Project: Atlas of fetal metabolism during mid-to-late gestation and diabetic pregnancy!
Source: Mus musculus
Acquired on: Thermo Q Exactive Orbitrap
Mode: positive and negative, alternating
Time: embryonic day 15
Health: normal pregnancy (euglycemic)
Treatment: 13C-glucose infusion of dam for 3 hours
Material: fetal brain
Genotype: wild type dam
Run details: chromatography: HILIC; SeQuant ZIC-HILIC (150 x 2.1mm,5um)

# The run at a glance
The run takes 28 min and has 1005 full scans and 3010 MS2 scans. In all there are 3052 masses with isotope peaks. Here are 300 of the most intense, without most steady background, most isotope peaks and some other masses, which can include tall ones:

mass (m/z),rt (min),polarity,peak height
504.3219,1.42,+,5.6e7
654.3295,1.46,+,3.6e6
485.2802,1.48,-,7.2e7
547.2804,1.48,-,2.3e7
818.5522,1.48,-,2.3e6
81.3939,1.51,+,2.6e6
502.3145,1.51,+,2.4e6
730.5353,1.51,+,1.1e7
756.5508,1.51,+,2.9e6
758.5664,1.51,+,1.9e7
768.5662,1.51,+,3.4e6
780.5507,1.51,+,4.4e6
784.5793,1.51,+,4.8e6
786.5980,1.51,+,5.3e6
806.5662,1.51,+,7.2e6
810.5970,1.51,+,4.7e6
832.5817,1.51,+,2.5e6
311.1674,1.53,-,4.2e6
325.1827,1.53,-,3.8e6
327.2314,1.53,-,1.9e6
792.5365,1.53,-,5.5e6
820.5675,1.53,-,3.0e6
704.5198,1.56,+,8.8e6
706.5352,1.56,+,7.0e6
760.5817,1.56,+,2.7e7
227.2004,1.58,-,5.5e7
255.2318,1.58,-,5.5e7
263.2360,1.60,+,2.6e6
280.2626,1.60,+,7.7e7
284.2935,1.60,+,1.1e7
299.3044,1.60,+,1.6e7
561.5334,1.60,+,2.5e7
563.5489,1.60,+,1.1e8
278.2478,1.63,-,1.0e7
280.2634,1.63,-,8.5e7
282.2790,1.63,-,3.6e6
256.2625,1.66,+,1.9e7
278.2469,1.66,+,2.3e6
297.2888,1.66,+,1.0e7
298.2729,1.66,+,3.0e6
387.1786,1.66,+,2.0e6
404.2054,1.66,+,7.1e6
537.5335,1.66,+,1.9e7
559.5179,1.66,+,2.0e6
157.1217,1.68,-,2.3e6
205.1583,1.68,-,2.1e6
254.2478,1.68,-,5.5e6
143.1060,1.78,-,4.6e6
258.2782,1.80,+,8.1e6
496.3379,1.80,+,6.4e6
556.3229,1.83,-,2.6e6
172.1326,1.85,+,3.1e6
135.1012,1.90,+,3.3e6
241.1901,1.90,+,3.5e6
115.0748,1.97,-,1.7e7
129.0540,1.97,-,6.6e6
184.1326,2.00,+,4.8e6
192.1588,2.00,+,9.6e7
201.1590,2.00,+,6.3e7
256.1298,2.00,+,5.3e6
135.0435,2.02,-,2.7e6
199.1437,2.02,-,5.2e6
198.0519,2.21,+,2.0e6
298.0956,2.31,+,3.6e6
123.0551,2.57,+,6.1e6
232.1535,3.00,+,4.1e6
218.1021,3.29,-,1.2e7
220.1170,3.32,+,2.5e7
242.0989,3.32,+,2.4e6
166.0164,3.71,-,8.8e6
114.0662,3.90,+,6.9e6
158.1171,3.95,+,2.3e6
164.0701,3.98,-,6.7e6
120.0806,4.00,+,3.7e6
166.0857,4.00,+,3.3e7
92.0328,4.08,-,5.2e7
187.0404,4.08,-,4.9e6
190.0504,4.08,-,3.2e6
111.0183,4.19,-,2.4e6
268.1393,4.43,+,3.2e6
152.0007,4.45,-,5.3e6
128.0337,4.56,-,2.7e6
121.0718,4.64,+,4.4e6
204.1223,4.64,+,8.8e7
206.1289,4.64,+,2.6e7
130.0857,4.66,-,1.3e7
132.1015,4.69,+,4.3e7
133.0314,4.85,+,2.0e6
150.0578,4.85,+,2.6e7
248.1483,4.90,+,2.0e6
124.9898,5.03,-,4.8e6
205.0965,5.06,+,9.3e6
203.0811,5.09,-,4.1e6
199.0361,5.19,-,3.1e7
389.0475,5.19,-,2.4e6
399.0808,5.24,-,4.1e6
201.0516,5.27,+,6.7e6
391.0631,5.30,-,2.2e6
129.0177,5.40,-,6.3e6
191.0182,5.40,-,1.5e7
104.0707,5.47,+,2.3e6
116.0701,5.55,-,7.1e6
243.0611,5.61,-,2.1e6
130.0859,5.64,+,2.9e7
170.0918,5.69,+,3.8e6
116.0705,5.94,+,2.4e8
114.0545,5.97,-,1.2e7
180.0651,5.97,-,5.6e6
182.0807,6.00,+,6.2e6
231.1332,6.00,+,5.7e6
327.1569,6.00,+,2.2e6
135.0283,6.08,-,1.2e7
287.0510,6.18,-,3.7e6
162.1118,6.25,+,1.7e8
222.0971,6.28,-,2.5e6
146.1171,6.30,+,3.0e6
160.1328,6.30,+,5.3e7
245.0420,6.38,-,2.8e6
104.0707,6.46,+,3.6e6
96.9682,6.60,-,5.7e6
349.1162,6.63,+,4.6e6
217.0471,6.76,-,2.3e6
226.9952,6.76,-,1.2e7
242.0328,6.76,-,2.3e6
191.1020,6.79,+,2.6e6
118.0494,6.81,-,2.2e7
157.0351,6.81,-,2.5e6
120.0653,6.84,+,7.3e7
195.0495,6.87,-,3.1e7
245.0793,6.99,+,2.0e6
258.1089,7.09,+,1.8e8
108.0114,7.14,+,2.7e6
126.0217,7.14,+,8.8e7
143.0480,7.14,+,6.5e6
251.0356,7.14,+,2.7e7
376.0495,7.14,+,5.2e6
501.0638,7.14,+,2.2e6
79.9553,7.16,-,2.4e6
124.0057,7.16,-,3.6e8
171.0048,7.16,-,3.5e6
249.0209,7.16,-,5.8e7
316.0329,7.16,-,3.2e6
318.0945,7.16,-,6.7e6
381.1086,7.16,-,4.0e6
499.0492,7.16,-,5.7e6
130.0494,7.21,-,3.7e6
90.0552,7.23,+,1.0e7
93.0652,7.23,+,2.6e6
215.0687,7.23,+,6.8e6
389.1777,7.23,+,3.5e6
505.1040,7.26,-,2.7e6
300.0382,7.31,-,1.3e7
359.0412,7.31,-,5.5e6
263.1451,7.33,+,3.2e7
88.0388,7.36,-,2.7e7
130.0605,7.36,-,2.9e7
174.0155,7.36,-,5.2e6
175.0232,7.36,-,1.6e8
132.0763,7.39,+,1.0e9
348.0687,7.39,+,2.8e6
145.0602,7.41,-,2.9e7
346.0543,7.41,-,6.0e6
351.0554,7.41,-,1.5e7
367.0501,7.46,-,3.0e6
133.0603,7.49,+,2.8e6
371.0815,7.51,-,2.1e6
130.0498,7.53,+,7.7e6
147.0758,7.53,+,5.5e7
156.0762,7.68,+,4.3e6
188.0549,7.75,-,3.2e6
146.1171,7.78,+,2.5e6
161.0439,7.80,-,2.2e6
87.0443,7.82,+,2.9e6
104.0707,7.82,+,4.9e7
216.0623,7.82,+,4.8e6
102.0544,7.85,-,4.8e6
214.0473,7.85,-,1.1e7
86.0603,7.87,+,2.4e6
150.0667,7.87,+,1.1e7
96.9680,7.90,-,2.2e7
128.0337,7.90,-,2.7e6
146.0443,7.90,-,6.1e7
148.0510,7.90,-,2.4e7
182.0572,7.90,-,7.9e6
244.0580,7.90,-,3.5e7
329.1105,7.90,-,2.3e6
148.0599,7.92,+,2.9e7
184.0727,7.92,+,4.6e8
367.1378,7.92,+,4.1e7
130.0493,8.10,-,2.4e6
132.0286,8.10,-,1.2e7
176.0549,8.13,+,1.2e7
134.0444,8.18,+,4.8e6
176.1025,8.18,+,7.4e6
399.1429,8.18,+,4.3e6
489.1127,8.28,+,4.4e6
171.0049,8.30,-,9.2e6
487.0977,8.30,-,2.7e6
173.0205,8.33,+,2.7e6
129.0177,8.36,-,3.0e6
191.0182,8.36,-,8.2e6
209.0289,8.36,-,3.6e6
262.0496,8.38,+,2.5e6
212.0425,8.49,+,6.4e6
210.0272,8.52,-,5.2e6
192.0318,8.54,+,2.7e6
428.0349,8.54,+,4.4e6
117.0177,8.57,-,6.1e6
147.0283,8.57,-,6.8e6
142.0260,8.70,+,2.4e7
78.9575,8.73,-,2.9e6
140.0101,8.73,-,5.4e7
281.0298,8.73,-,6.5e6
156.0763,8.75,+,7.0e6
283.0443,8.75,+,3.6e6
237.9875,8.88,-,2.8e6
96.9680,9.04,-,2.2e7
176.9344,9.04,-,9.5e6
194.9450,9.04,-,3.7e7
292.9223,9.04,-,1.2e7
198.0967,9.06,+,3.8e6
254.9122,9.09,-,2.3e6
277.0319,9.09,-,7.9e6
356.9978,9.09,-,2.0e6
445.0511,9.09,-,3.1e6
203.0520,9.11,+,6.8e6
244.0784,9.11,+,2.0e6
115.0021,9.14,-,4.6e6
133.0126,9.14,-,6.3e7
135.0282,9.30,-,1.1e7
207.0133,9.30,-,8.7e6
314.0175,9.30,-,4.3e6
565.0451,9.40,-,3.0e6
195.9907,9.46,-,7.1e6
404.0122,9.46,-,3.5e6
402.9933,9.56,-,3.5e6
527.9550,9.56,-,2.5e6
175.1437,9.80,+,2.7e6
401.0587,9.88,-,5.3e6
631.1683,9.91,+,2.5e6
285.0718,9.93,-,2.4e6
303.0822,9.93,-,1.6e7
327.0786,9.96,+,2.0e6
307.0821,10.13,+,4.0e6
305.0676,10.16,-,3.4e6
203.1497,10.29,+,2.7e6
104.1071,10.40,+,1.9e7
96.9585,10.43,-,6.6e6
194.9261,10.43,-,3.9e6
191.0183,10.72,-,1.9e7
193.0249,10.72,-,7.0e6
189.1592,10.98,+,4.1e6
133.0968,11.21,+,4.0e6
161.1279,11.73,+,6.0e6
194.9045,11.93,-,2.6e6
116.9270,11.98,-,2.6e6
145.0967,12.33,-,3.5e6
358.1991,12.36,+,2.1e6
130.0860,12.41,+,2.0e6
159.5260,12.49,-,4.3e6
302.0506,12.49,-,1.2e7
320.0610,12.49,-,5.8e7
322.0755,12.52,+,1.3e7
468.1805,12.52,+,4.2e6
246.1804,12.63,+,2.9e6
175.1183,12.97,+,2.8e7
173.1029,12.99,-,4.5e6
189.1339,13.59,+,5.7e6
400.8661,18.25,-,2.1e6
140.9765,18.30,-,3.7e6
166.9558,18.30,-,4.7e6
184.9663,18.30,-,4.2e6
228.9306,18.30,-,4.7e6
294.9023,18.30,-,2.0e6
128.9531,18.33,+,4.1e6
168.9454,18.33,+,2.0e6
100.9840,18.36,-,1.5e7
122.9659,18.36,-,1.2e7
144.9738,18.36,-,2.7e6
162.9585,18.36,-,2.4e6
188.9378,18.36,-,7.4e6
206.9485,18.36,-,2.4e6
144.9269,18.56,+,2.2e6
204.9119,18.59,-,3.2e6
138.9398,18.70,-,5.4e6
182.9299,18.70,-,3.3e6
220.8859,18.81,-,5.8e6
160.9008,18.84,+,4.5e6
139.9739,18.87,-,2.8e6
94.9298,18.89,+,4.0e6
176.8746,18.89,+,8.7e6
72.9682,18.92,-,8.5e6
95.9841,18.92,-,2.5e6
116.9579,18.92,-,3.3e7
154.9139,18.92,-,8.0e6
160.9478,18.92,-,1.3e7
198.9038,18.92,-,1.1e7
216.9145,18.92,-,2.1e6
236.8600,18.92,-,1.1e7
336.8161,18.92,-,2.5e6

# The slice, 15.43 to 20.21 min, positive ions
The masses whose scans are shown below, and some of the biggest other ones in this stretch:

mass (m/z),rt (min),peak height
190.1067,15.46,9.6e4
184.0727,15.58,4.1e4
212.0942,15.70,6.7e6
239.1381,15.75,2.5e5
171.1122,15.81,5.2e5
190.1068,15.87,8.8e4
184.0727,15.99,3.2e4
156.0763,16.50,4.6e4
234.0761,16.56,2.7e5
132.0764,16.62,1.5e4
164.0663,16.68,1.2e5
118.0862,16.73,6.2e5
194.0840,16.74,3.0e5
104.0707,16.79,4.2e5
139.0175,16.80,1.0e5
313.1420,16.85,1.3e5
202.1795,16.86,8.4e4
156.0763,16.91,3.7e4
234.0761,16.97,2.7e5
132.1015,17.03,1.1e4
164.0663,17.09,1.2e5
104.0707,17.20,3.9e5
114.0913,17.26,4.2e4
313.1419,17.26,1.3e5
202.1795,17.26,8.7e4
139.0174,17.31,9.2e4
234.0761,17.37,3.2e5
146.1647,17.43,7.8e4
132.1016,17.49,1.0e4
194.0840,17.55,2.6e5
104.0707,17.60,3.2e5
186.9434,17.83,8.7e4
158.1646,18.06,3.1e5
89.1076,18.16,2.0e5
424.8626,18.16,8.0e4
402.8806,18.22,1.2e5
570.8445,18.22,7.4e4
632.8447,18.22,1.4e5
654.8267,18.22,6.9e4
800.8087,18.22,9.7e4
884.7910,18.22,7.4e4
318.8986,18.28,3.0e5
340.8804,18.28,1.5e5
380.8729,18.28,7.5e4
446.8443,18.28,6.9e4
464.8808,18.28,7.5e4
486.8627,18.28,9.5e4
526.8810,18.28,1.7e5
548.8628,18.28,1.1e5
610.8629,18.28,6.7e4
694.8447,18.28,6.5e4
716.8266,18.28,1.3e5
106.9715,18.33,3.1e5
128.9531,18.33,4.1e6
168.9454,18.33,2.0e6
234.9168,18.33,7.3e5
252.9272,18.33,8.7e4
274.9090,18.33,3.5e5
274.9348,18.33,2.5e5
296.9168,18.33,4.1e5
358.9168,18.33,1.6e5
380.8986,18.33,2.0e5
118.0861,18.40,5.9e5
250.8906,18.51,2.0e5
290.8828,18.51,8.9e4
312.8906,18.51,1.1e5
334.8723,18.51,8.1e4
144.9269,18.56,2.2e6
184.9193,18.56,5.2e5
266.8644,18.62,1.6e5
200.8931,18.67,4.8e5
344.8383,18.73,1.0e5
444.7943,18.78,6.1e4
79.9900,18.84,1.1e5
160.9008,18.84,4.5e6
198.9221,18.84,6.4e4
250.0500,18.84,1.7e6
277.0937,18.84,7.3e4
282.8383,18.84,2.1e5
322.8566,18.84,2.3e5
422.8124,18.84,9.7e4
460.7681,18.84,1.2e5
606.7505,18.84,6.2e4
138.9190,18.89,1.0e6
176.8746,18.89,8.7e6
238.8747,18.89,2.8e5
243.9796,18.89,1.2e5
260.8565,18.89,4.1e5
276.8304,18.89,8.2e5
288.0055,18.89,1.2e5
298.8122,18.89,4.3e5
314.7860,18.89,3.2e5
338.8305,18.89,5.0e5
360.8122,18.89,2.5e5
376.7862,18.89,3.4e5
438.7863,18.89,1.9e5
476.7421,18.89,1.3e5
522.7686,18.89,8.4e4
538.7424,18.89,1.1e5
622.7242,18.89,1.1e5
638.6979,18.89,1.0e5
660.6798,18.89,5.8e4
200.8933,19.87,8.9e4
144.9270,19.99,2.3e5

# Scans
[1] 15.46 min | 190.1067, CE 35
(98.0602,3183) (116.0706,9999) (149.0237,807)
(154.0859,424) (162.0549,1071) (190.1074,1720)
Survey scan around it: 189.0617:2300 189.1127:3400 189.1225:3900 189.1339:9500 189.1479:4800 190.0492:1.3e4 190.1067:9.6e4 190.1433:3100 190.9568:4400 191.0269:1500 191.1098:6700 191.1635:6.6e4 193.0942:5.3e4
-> The ion is C8H16NO4+. Likely class: Carboxylic acids and derivatives.
Annotated peaks: 98.0602 C5H8NO+ (C3H8O3 lost) | 116.0706 C5H10NO2+ (C3H6O2 lost) | 154.0859 C8H12NO2+ (2 H2O lost) | 190.1074 precursor

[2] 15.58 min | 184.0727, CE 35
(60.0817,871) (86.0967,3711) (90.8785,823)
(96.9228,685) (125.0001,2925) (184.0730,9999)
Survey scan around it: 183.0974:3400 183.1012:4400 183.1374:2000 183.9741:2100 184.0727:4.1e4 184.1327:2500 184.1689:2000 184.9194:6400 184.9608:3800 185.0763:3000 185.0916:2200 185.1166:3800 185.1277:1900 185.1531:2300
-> The ion is C5H15NO4P+.
Annotated peaks: 86.0967 C5H12N+ (H3PO4 lost) | 125.0001 C2H6O4P+ (C3H9N lost) | 184.0730 precursor

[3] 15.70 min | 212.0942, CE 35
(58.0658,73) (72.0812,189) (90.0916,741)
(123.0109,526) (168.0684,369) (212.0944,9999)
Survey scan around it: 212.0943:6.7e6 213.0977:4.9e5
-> The ion is C7H18NO4S+. Likely class: Organic sulfonic acids and derivatives.
Annotated peaks: 58.0658 C3H8N+ (C4H10O4S lost) | 72.0812 C4H10N+ (C3H8O4S lost) | 90.0916 C4H12NO+ (C3H6O3S lost) | 123.0109 C3H7O3S+ (C4H11NO lost) | 168.0684 C5H14NO3S+ (C2H4O lost) | 212.0944 precursor

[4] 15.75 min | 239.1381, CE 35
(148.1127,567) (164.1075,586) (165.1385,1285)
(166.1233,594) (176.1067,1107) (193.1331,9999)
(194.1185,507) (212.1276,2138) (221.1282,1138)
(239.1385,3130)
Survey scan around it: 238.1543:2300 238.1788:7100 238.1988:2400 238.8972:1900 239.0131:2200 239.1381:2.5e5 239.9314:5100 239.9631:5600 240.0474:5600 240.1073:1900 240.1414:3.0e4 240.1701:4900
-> The ion is C12H19N2O3+. Likely class: Carboxylic acids and derivatives.
Chance of each structure for C12H18N2O3 [M+H]+: 0.04 O=C(O)C1C2CNCC(C2)C2CCCC(=O)N21 | 0.04 2-amino-6-(2-formyl-5-methylpyrrol-1-yl)hexanoic acid, Cc1ccc(C=O)n1CCCCC(N)C(=O)O (in silico) | 0.03 O=C(O)C1CC2(CN1)CC1(CCCC1)NC2=O | 0.89 something else
Annotated peaks: 148.1127 C10H14N+ (C2H5NO3 lost) | 164.1075 C10H14NO+ (C2H5NO2 lost) | 165.1385 C10H17N2+ (C2H2O3 lost) | 166.1233 C10H16NO+ (C2H3NO2 lost) | 176.1067 C11H14NO+ (CH5NO2 lost) | 193.1331 C11H17N2O+ (CH2O2 lost) | 212.1276 C11H18NO3+ (HCN lost) | 221.1282 C12H17N2O2+ (H2O lost) | 239.1385 precursor

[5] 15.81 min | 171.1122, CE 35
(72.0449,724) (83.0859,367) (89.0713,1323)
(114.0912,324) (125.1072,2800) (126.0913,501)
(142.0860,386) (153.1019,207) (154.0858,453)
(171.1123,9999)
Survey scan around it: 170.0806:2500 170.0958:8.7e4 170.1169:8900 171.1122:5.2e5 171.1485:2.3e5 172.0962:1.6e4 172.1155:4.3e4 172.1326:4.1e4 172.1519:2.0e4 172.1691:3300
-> The ion is C8H15N2O2+.
Chance of each structure for C8H14N2O2 [M+H]+: 0.10 1,5-diazecane-2,6-dione, O=C1CCCCNC(=O)CCN1 | 0.90 something else
Annotated peaks: 72.0449 C3H6NO+ (C5H9NO lost) | 83.0859 C6H11+ (C2H4N2O2 lost) | 89.0713 C3H9N2O+ (C5H6O lost) | 114.0912 C6H12NO+ (C2H3NO lost) | 125.1072 C7H13N2+ (CH2O2 lost) | 126.0913 C7H12NO+ (CH3NO lost) | 142.0860 C7H12NO2+ (CH3N lost) | 153.1019 C8H13N2O+ (H2O lost) | 154.0858 C8H12NO2+ (NH3 lost) | 171.1123 precursor

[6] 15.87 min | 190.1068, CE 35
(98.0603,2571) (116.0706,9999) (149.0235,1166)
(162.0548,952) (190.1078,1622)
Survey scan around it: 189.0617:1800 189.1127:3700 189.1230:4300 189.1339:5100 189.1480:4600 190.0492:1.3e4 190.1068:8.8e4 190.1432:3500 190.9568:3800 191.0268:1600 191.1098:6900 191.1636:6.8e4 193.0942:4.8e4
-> The ion is C8H16NO4+. Likely class: Carboxylic acids and derivatives.
Annotated peaks: 98.0603 C5H8NO+ (C3H8O3 lost) | 116.0706 C5H10NO2+ (C3H6O2 lost) | 190.1078 precursor

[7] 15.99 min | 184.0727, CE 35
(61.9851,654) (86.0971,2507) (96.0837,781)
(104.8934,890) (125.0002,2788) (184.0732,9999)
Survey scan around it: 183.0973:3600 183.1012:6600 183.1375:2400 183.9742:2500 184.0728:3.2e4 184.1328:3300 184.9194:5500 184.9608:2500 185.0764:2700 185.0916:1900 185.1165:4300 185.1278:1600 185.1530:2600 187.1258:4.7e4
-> The ion is C5H15NO4P+. Likely class: Organic phosphoric acids and derivatives.
Annotated peaks: 86.0971 C5H12N+ (H3PO4 lost) | 125.0002 C2H6O4P+ (C3H9N lost) | 184.0732 precursor

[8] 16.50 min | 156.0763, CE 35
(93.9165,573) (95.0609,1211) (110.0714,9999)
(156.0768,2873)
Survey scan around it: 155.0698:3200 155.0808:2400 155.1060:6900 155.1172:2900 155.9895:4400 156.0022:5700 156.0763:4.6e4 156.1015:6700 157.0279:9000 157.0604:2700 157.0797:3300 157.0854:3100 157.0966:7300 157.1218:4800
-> Likely formula C6H9N3O2 ([M+H]+, ion C6H10N3O2+).
Chance of each structure for C6H9N3O2 [M+H]+: 0.32 histidine, NC(Cc1c[nH]cn1)C(=O)O | 0.09 3-Imidazolyl-alanine, NC(Cc1ncc[nH]1)C(=O)O | 0.03 Cc1ncc(N)n1CC(=O)O (in silico) | 0.56 something else
Annotated peaks: 95.0609 C5H7N2+ (CH3NO2 lost) | 110.0714 C5H8N3+ (CH2O2 lost) | 156.0768 precursor

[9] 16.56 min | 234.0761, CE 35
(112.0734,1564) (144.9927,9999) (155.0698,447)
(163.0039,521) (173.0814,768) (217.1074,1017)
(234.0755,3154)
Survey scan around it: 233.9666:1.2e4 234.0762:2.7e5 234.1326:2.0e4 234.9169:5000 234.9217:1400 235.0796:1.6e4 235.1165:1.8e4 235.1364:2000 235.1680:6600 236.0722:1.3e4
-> [M+Na]+ of C7H17NO4S; best candidate, uncertain: C[N+](C)(CCO)CCCS(=O)(=O)[O-]. Likely class: Organic sulfonic acids and derivatives.
Chance of each structure for C7H17NO4S [M+Na]+: 0.59 C[N+](C)(CCO)CCCS(=O)(=O)[O-] | 0.41 something else
Annotated peaks: 112.0734 C4H11NNaO+ (C3H6O3S lost) | 144.9927 C3H6NaO3S+ (C4H11NO lost) | 163.0039 C3H8NaO4S+ (C4H9N lost) | 234.0755 precursor

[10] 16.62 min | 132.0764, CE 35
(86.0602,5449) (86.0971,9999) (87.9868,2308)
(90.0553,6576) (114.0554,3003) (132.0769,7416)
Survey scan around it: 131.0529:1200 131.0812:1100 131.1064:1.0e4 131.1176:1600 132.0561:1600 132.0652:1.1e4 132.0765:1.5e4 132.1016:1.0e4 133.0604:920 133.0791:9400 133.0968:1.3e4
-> Small ions: 90.0553 C3H8NO2+, 86.0602 C4H8NO+. No formula scored well. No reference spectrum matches. The spectrum may be mixed.

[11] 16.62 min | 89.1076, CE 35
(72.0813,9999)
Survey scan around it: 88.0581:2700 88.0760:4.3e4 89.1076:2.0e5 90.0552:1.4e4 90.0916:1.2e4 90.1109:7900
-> Likely Putrescine, NCCCCN (C4H12N2, [M+H]+). Likely class: Organonitrogen compounds.
Chance of each structure for C4H12N2 [M+H]+: 0.90 Putrescine, NCCCCN | 0.10 something else
Annotated peaks: 72.0813 C4H10N+ (NH3 lost)

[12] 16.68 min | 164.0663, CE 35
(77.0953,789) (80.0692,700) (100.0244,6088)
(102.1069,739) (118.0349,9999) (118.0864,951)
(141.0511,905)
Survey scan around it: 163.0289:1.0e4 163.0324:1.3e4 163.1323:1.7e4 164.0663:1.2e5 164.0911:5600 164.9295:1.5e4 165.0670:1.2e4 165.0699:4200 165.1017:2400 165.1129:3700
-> Probably not a sample metabolite as such: magnesium adduct ion, MgC6H10N3O+.

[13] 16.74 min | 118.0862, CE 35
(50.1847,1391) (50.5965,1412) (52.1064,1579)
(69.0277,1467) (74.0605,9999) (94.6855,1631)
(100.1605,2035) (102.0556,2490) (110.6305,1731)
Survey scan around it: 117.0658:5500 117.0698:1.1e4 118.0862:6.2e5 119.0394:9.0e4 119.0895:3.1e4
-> The ion is C5H12NO2+.
Annotated peaks: 74.0605 C3H8NO+ (C2H4O lost) | 102.0556 C4H8NO2+ (CH4 lost)

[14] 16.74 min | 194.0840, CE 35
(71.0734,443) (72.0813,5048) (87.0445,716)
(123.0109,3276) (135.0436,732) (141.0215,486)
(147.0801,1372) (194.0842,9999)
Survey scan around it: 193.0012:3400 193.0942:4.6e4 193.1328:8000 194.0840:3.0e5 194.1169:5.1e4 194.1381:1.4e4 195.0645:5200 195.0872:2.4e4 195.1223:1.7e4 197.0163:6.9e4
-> Best ion formula, uncertain: C7H16NO3S+.
Annotated peaks: 72.0813 C4H10N+ (C3H6O3S lost) | 87.0445 C4H7O2+ (C3H9NOS lost) | 123.0109 C3H7O3S+ (C4H9N lost) | 194.0842 precursor

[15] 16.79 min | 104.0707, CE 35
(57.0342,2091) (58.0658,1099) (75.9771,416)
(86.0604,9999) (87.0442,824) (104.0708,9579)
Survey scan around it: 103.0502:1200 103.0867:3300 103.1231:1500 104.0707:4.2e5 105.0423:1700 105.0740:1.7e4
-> [M+H]+ of C4H9NO2; best candidate, uncertain: 3-aminoisobutanoic acid, CC(CN)C(=O)O.
Chance of each structure for C4H9NO2 [M+H]+: 0.62 3-aminoisobutanoic acid, CC(CN)C(=O)O | 0.38 something else
Annotated peaks: 57.0342 C3H5O+ (CH5NO lost) | 58.0658 C3H8N+ (CH2O2 lost) | 86.0604 C4H8NO+ (H2O lost) | 87.0442 C4H7O2+ (NH3 lost) | 104.0708 precursor

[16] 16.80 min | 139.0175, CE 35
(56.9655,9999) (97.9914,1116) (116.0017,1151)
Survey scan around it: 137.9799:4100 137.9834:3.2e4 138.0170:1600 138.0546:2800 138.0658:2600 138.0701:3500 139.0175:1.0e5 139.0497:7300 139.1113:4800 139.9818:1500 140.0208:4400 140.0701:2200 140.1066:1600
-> Probably not a sample metabolite as such: calcium adduct ion, CaC4H7N2O+. This scan alone may not settle the call.

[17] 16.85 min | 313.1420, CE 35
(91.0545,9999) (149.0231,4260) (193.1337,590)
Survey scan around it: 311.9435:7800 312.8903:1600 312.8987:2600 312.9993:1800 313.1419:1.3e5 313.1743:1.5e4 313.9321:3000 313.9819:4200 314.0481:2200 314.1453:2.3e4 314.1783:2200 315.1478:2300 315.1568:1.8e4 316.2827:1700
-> [M+H]+ of C19H20O4; probably Benzyl butyl phthalate, CCCCOC(=O)c1ccccc1C(=O)OCc1ccccc1 or a near isomer. Likely class: Benzene and substituted derivatives.
Annotated peaks: 91.0545 C7H7+ | 149.0231 C8H5O3+ (C11H16O lost)

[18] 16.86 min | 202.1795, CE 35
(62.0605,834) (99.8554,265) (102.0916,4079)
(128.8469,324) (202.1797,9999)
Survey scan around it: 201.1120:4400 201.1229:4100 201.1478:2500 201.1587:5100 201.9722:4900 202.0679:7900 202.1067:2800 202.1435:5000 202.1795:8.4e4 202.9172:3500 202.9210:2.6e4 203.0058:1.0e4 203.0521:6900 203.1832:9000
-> Likely 4-Hydroxy-1-(2-hydroxyethyl)-2,2,6,6-tetramethylpiperidine, CC1(C)CC(O)CC(C)(C)N1CCO (C11H23NO2, [M+H]+).
Chance of each structure for C11H23NO2 [M+H]+: 0.77 4-Hydroxy-1-(2-hydroxyethyl)-2,2,6,6-tetramethylpiperidine, CC1(C)CC(O)CC(C)(C)N1CCO | 0.03 1-(methoxymethyl)-2,2,6,6-tetramethylpiperidin-4-ol, COCN1C(C)(C)CC(O)CC1(C)C | 0.20 something else
Annotated peaks: 62.0605 C2H8NO+ (C9H16O lost) | 102.0916 C5H12NO+ (C6H12O lost) | 202.1797 precursor

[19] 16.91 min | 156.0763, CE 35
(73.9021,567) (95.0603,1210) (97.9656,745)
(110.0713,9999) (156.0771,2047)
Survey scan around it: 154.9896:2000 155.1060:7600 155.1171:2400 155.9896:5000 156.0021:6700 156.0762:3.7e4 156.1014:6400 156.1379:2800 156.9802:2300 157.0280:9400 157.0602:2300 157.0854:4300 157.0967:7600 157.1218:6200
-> Likely formula C6H9N3O2 ([M+H]+, ion C6H10N3O2+).
Chance of each structure for C6H9N3O2 [M+H]+: 0.38 histidine, NC(Cc1c[nH]cn1)C(=O)O | 0.05 Cc1ncc(N)n1CC(=O)O (in silico) | 0.04 3-(1-Pyrazolyl)-alanine, NC(Cn1cccn1)C(=O)O | 0.53 something else
Annotated peaks: 95.0603 C5H7N2+ (CH3NO2 lost) | 110.0713 C5H8N3+ (CH2O2 lost) | 156.0771 precursor

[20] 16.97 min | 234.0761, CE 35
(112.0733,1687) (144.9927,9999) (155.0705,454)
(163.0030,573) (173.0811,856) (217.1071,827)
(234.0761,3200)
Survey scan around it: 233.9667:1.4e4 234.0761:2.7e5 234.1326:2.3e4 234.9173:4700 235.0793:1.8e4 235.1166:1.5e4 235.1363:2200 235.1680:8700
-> [M+Na]+ of C7H17NO4S; best candidate, uncertain: C[N+](C)(CCO)CCCS(=O)(=O)[O-]. Likely class: Organic sulfonic acids and derivatives.
Chance of each structure for C7H17NO4S [M+Na]+: 0.59 C[N+](C)(CCO)CCCS(=O)(=O)[O-] | 0.41 something else
Annotated peaks: 112.0733 C4H11NNaO+ (C3H6O3S lost) | 144.9927 C3H6NaO3S+ (C4H11NO lost) | 163.0030 C3H8NaO4S+ (C4H9N lost) | 234.0761 precursor

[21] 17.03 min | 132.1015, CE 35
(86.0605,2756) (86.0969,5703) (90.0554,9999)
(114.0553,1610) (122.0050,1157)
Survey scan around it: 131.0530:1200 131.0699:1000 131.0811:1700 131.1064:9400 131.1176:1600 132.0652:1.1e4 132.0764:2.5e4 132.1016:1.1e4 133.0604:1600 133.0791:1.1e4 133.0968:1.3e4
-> Likely formula C6H13NO2 ([M+H]+, ion C6H14NO2+). Likely class: Carboxylic acids and derivatives. The spectrum may be mixed.
Chance of each structure for C6H13NO2 [M+H]+: 0.11 2-(propan-2-ylamino)propanoic acid, CC(C)NC(C)C(=O)O | 0.03 N-propoxypropanamide, CCCONC(=O)CC | 0.86 something else
Annotated peaks: 86.0605 C4H8NO+ (C2H6O lost) | 86.0969 C5H12N+ (CH2O2 lost) | 90.0554 C3H8NO2+ (C3H6 lost)

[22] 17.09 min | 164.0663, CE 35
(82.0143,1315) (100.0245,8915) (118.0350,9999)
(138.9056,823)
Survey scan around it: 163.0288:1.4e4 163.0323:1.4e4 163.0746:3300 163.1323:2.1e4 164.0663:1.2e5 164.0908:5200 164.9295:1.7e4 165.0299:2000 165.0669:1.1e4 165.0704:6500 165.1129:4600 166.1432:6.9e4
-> Probably not a sample metabolite as such: magnesium adduct ion, MgC6H10N3O+.

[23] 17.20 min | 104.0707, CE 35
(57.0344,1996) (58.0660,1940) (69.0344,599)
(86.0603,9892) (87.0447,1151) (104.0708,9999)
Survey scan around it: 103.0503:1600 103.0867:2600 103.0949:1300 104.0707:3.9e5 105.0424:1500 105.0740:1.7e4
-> [M+H]+ of C4H9NO2; best candidate, uncertain: 3-aminoisobutanoic acid, CC(CN)C(=O)O.
Chance of each structure for C4H9NO2 [M+H]+: 0.62 3-aminoisobutanoic acid, CC(CN)C(=O)O | 0.38 something else
Annotated peaks: 58.0660 C3H8N+ (CH2O2 lost) | 86.0603 C4H8NO+ (H2O lost) | 87.0447 C4H7O2+ (NH3 lost) | 104.0708 precursor

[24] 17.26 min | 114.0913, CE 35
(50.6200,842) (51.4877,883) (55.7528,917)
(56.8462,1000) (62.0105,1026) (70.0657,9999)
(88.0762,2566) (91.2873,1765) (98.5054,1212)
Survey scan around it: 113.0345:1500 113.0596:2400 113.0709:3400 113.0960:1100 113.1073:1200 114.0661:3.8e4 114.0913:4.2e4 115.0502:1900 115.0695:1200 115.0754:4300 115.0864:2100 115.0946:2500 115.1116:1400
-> The ion is C6H12NO+. The spectrum may be mixed.
Chance of each structure for C6H11NO [M+H]+: 0.26 2,4,5-trimethyl-2,5-dihydro-1,3-oxazole, CC1=NC(C)OC1C | 0.74 something else
Annotated peaks: 70.0657 C4H8N+ (C2H4O lost) | 88.0762 C4H10NO+ (C2H2 lost)

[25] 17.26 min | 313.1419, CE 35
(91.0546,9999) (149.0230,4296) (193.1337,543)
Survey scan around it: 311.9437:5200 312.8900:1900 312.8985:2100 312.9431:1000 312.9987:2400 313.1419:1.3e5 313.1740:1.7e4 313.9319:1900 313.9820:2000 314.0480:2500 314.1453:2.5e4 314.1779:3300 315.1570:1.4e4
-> [M+H]+ of C19H20O4; probably Benzyl butyl phthalate, CCCCOC(=O)c1ccccc1C(=O)OCc1ccccc1 or a near isomer. Likely class: Benzene and substituted derivatives.
Annotated peaks: 91.0546 C7H7+ | 149.0230 C8H5O3+ (C11H16O lost)

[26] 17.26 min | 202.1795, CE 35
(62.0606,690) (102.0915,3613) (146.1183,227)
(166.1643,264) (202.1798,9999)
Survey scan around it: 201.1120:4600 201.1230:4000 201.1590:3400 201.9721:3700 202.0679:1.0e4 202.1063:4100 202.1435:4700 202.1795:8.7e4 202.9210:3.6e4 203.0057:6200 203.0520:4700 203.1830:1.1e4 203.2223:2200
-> Likely 4-Hydroxy-1-(2-hydroxyethyl)-2,2,6,6-tetramethylpiperidine, CC1(C)CC(O)CC(C)(C)N1CCO (C11H23NO2, [M+H]+). Likely class: Piperidines.
Chance of each structure for C11H23NO2 [M+H]+: 0.78 4-Hydroxy-1-(2-hydroxyethyl)-2,2,6,6-tetramethylpiperidine, CC1(C)CC(O)CC(C)(C)N1CCO | 0.04 1-(2-hydroxyethyl)-2,2,5,6-tetramethylpiperidin-4-ol, CC1C(O)CC(C)(C)N(CCO)C1C | 0.04 1-(2-hydroxyethyl)-2,2,5,5-tetramethylpiperidin-4-ol, CC1(C)CN(CCO)C(C)(C)CC1O | 0.14 something else
Annotated peaks: 62.0606 C2H8NO+ (C9H16O lost) | 102.0915 C5H12NO+ (C6H12O lost) | 146.1183 C7H16NO2+ (C4H8 lost) | 202.1798 precursor

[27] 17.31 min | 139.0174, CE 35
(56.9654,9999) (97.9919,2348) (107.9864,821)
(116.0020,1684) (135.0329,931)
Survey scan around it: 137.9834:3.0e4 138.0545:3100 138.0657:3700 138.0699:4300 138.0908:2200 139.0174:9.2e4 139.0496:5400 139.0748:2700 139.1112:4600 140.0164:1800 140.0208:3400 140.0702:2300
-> Probably not a sample metabolite as such: calcium adduct ion, CaC4H7N2O+. This scan alone may not settle the call.

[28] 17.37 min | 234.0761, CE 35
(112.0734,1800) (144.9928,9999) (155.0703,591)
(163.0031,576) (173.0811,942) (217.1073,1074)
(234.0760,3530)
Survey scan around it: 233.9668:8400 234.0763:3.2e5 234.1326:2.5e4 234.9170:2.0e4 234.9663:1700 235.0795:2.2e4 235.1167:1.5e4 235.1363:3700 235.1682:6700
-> [M+Na]+ of C7H17NO4S; best candidate, uncertain: C[N+](C)(CCO)CCCS(=O)(=O)[O-]. Likely class: Organic sulfonic acids and derivatives.
Chance of each structure for C7H17NO4S [M+Na]+: 0.59 C[N+](C)(CCO)CCCS(=O)(=O)[O-] | 0.41 something else
Annotated peaks: 112.0734 C4H11NNaO+ (C3H6O3S lost) | 144.9928 C3H6NaO3S+ (C4H11NO lost) | 163.0031 C3H8NaO4S+ (C4H9N lost) | 234.0760 precursor

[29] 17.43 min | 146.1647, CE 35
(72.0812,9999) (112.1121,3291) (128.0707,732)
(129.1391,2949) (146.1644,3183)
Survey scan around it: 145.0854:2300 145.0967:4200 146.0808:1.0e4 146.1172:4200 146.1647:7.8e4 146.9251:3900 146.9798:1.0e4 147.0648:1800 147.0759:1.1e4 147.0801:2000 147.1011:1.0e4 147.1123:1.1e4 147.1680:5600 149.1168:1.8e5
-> [M+H]+ of C7H19N3; probably spermidine, NCCCCNCCCN or a near isomer. Likely class: Organonitrogen compounds.
Chance of each structure for C7H19N3 [M+H]+: 0.39 spermidine, NCCCCNCCCN | 0.61 something else
Annotated peaks: 72.0812 C4H10N+ (C3H10N2 lost) | 129.1391 C7H17N2+ (NH3 lost) | 146.1644 precursor

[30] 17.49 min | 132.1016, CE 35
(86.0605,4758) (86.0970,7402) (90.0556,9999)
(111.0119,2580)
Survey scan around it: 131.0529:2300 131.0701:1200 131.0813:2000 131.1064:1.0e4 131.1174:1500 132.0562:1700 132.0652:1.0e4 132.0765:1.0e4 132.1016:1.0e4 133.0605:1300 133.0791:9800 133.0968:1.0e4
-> Likely formula C6H13NO2 ([M+H]+, ion C6H14NO2+). The spectrum may be mixed.
Annotated peaks: 86.0605 C4H8NO+ (C2H6O lost) | 86.0970 C5H12N+ (CH2O2 lost) | 90.0556 C3H8NO2+ (C3H6 lost)

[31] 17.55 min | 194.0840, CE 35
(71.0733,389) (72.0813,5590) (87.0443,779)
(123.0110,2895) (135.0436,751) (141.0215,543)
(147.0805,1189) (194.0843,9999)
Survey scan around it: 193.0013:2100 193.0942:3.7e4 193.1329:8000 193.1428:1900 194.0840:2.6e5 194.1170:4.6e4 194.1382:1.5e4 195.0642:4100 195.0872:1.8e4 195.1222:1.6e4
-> Best ion formula, uncertain: C7H16NO3S+.
Annotated peaks: 72.0813 C4H10N+ (C3H6O3S lost) | 87.0443 C4H7O2+ (C3H9NOS lost) | 123.0110 C3H7O3S+ (C4H9N lost) | 194.0843 precursor

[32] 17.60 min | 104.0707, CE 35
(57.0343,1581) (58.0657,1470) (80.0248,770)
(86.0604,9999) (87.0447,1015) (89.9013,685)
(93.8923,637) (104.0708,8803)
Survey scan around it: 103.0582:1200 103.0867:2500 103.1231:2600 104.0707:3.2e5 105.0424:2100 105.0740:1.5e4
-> [M+H]+ of C4H9NO2; best candidate, uncertain: 3-aminoisobutanoic acid, CC(CN)C(=O)O.
Chance of each structure for C4H9NO2 [M+H]+: 0.62 3-aminoisobutanoic acid, CC(CN)C(=O)O | 0.38 something else
Annotated peaks: 57.0343 C3H5O+ (CH5NO lost) | 58.0657 C3H8N+ (CH2O2 lost) | 86.0604 C4H8NO+ (H2O lost) | 87.0447 C4H7O2+ (NH3 lost) | 104.0708 precursor

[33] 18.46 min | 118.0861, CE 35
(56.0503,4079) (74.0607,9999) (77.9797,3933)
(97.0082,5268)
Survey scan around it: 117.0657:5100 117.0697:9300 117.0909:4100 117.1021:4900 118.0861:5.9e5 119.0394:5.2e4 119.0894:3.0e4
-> The ion is C5H12NO2+. This scan alone may not settle the call.
Annotated peaks: 56.0503 C3H6N+ (C2H6O2 lost) | 74.0607 C3H8NO+ (C2H4O lost)

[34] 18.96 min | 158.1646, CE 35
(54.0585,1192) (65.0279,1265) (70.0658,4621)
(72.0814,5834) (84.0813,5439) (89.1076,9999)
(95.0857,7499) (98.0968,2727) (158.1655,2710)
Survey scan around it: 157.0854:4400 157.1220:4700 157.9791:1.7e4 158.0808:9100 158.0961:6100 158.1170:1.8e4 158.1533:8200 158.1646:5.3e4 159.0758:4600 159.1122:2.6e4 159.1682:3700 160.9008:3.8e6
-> Likely formula C8H19N3 ([M+H]+, ion C8H20N3+). Likely class: Organonitrogen compounds. The spectrum may be mixed.
Chance of each structure for C8H19N3 [M+H]+: 0.20 NCC=CCNCCCCN (in silico) | 0.80 something else
Annotated peaks: 70.0658 C4H8N+ (C4H12N2 lost) | 72.0814 C4H10N+ (C4H10N2 lost) | 84.0813 C5H10N+ (C3H10N2 lost) | 89.1076 C4H13N2+ (C4H7N lost) | 98.0968 C6H12N+ (C2H8N2 lost) | 158.1655 precursor

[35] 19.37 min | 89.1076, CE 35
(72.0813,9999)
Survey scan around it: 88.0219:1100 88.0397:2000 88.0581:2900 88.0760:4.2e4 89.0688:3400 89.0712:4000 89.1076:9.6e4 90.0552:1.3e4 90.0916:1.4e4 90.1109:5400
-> Likely Putrescine, NCCCCN (C4H12N2, [M+H]+). Likely class: Organonitrogen compounds.
Chance of each structure for C4H12N2 [M+H]+: 0.90 Putrescine, NCCCCN | 0.10 something else
Annotated peaks: 72.0813 C4H10N+ (NH3 lost)

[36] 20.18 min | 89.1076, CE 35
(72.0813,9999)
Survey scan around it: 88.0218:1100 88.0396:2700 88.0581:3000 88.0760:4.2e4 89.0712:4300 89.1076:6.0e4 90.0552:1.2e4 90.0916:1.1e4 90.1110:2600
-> Best ion formula, uncertain: C4H13N2+. Likely class: Organonitrogen compounds.
Chance of each structure for C4H12N2 [M+H]+: 0.14 Putrescine, NCCCCN | 0.05 1,1-Dimethylethylenediamine, CN(C)CCN | 0.04 N-Ethylethylenediamine, CCNCCN | 0.77 something else
Annotated peaks: 72.0813 C4H10N+ (NH3 lost)

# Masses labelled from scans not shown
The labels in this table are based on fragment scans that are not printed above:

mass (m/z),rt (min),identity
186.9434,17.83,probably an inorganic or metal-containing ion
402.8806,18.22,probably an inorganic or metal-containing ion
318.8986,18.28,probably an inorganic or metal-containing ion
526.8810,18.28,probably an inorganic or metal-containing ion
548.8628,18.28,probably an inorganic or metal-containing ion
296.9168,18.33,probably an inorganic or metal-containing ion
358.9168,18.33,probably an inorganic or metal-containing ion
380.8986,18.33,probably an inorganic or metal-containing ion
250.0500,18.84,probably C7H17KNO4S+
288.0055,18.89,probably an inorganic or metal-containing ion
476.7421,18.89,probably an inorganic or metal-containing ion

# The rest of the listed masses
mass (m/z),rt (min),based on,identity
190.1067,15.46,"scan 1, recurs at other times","C8H16NO4+ (perhaps background, or a peak's tail)"
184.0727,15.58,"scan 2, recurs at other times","C5H15NO4P+ (perhaps background, or a peak's tail)"
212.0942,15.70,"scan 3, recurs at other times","C7H18NO4S+ (perhaps background, or a peak's tail)"
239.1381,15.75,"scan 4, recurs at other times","C12H19N2O3+ (perhaps background, or a peak's tail)"
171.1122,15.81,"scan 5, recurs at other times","C8H15N2O2+ (perhaps background, or a peak's tail)"
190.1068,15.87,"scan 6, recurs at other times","C8H16NO4+ (perhaps background, or a peak's tail)"
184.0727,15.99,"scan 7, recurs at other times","C5H15NO4P+ (perhaps background, or a peak's tail)"
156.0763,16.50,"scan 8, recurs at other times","probably C6H9N3O2 [M+H]+ (perhaps background, or a peak's tail)"
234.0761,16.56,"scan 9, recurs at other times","tentatively C[N+](C)(CCO)CCCS(=O)(=O)[O-], C7H17NO4S [M+Na]+, usually a lab contaminant (perhaps background, or a peak's tail)"
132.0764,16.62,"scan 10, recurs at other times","not assigned (perhaps background, or a peak's tail)"
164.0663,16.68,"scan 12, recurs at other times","probably a magnesium adduct ion (perhaps background, or a peak's tail)"
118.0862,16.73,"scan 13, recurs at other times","C5H12NO2+ (perhaps background, or a peak's tail)"
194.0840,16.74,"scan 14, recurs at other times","tentatively C7H16NO3S+ (perhaps background, or a peak's tail)"
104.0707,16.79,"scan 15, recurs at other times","tentatively 3-aminoisobutanoic acid, C4H9NO2 [M+H]+ (perhaps background, or a peak's tail)"
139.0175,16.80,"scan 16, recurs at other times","probably a calcium adduct ion (perhaps background, or a peak's tail)"
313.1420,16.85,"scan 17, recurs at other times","likely Benzyl butyl phthalate or an isomer, C19H20O4 [M+H]+, usually a lab contaminant (perhaps background, or a peak's tail)"
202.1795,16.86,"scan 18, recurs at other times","likely 4-Hydroxy-1-(2-hydroxyethyl)-2,2,6,6-tetramethylpiperidine, C11H23NO2 [M+H]+, usually a lab contaminant (perhaps background, or a peak's tail)"
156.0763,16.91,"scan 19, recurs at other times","probably C6H9N3O2 [M+H]+ (perhaps background, or a peak's tail)"
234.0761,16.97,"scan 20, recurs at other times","tentatively C[N+](C)(CCO)CCCS(=O)(=O)[O-], C7H17NO4S [M+Na]+, usually a lab contaminant (perhaps background, or a peak's tail)"
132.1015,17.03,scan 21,probably C6H13NO2 [M+H]+ (the spectrum may be mixed)
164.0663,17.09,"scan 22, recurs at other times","probably a magnesium adduct ion (perhaps background, or a peak's tail)"
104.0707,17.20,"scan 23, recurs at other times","tentatively 3-aminoisobutanoic acid, C4H9NO2 [M+H]+ (perhaps background, or a peak's tail)"
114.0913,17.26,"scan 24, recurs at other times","C6H12NO+ (the spectrum may be mixed) (perhaps background, or a peak's tail)"
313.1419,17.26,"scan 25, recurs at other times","likely Benzyl butyl phthalate or an isomer, C19H20O4 [M+H]+, usually a lab contaminant (perhaps background, or a peak's tail)"
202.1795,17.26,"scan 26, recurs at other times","likely 4-Hydroxy-1-(2-hydroxyethyl)-2,2,6,6-tetramethylpiperidine, C11H23NO2 [M+H]+, usually a lab contaminant (perhaps background, or a peak's tail)"
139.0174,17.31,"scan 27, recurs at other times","probably a calcium adduct ion (perhaps background, or a peak's tail)"
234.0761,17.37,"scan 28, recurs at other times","tentatively C[N+](C)(CCO)CCCS(=O)(=O)[O-], C7H17NO4S [M+Na]+, usually a lab contaminant (perhaps background, or a peak's tail)"
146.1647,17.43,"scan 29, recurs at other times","likely spermidine or an isomer, C7H19N3 [M+H]+ (perhaps background, or a peak's tail)"
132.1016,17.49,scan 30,probably C6H13NO2 [M+H]+ (the spectrum may be mixed)
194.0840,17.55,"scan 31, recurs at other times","tentatively C7H16NO3S+ (perhaps background, or a peak's tail)"
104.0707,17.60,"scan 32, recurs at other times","tentatively 3-aminoisobutanoic acid, C4H9NO2 [M+H]+ (perhaps background, or a peak's tail)"
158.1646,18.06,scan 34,probably C8H19N3 [M+H]+ (the spectrum may be mixed)
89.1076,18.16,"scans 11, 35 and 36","likely Putrescine, C4H12N2 [M+H]+"
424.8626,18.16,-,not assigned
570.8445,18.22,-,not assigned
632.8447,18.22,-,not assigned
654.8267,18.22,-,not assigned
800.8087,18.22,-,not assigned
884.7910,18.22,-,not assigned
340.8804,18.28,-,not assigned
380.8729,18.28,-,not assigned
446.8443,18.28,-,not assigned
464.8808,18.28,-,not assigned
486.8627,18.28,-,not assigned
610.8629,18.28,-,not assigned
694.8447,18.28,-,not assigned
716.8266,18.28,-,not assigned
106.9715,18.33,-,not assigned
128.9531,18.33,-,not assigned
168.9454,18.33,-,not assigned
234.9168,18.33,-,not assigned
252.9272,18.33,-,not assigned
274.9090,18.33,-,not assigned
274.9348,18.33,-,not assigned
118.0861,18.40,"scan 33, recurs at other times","probably C5H12NO2+ (perhaps background, or a peak's tail)"
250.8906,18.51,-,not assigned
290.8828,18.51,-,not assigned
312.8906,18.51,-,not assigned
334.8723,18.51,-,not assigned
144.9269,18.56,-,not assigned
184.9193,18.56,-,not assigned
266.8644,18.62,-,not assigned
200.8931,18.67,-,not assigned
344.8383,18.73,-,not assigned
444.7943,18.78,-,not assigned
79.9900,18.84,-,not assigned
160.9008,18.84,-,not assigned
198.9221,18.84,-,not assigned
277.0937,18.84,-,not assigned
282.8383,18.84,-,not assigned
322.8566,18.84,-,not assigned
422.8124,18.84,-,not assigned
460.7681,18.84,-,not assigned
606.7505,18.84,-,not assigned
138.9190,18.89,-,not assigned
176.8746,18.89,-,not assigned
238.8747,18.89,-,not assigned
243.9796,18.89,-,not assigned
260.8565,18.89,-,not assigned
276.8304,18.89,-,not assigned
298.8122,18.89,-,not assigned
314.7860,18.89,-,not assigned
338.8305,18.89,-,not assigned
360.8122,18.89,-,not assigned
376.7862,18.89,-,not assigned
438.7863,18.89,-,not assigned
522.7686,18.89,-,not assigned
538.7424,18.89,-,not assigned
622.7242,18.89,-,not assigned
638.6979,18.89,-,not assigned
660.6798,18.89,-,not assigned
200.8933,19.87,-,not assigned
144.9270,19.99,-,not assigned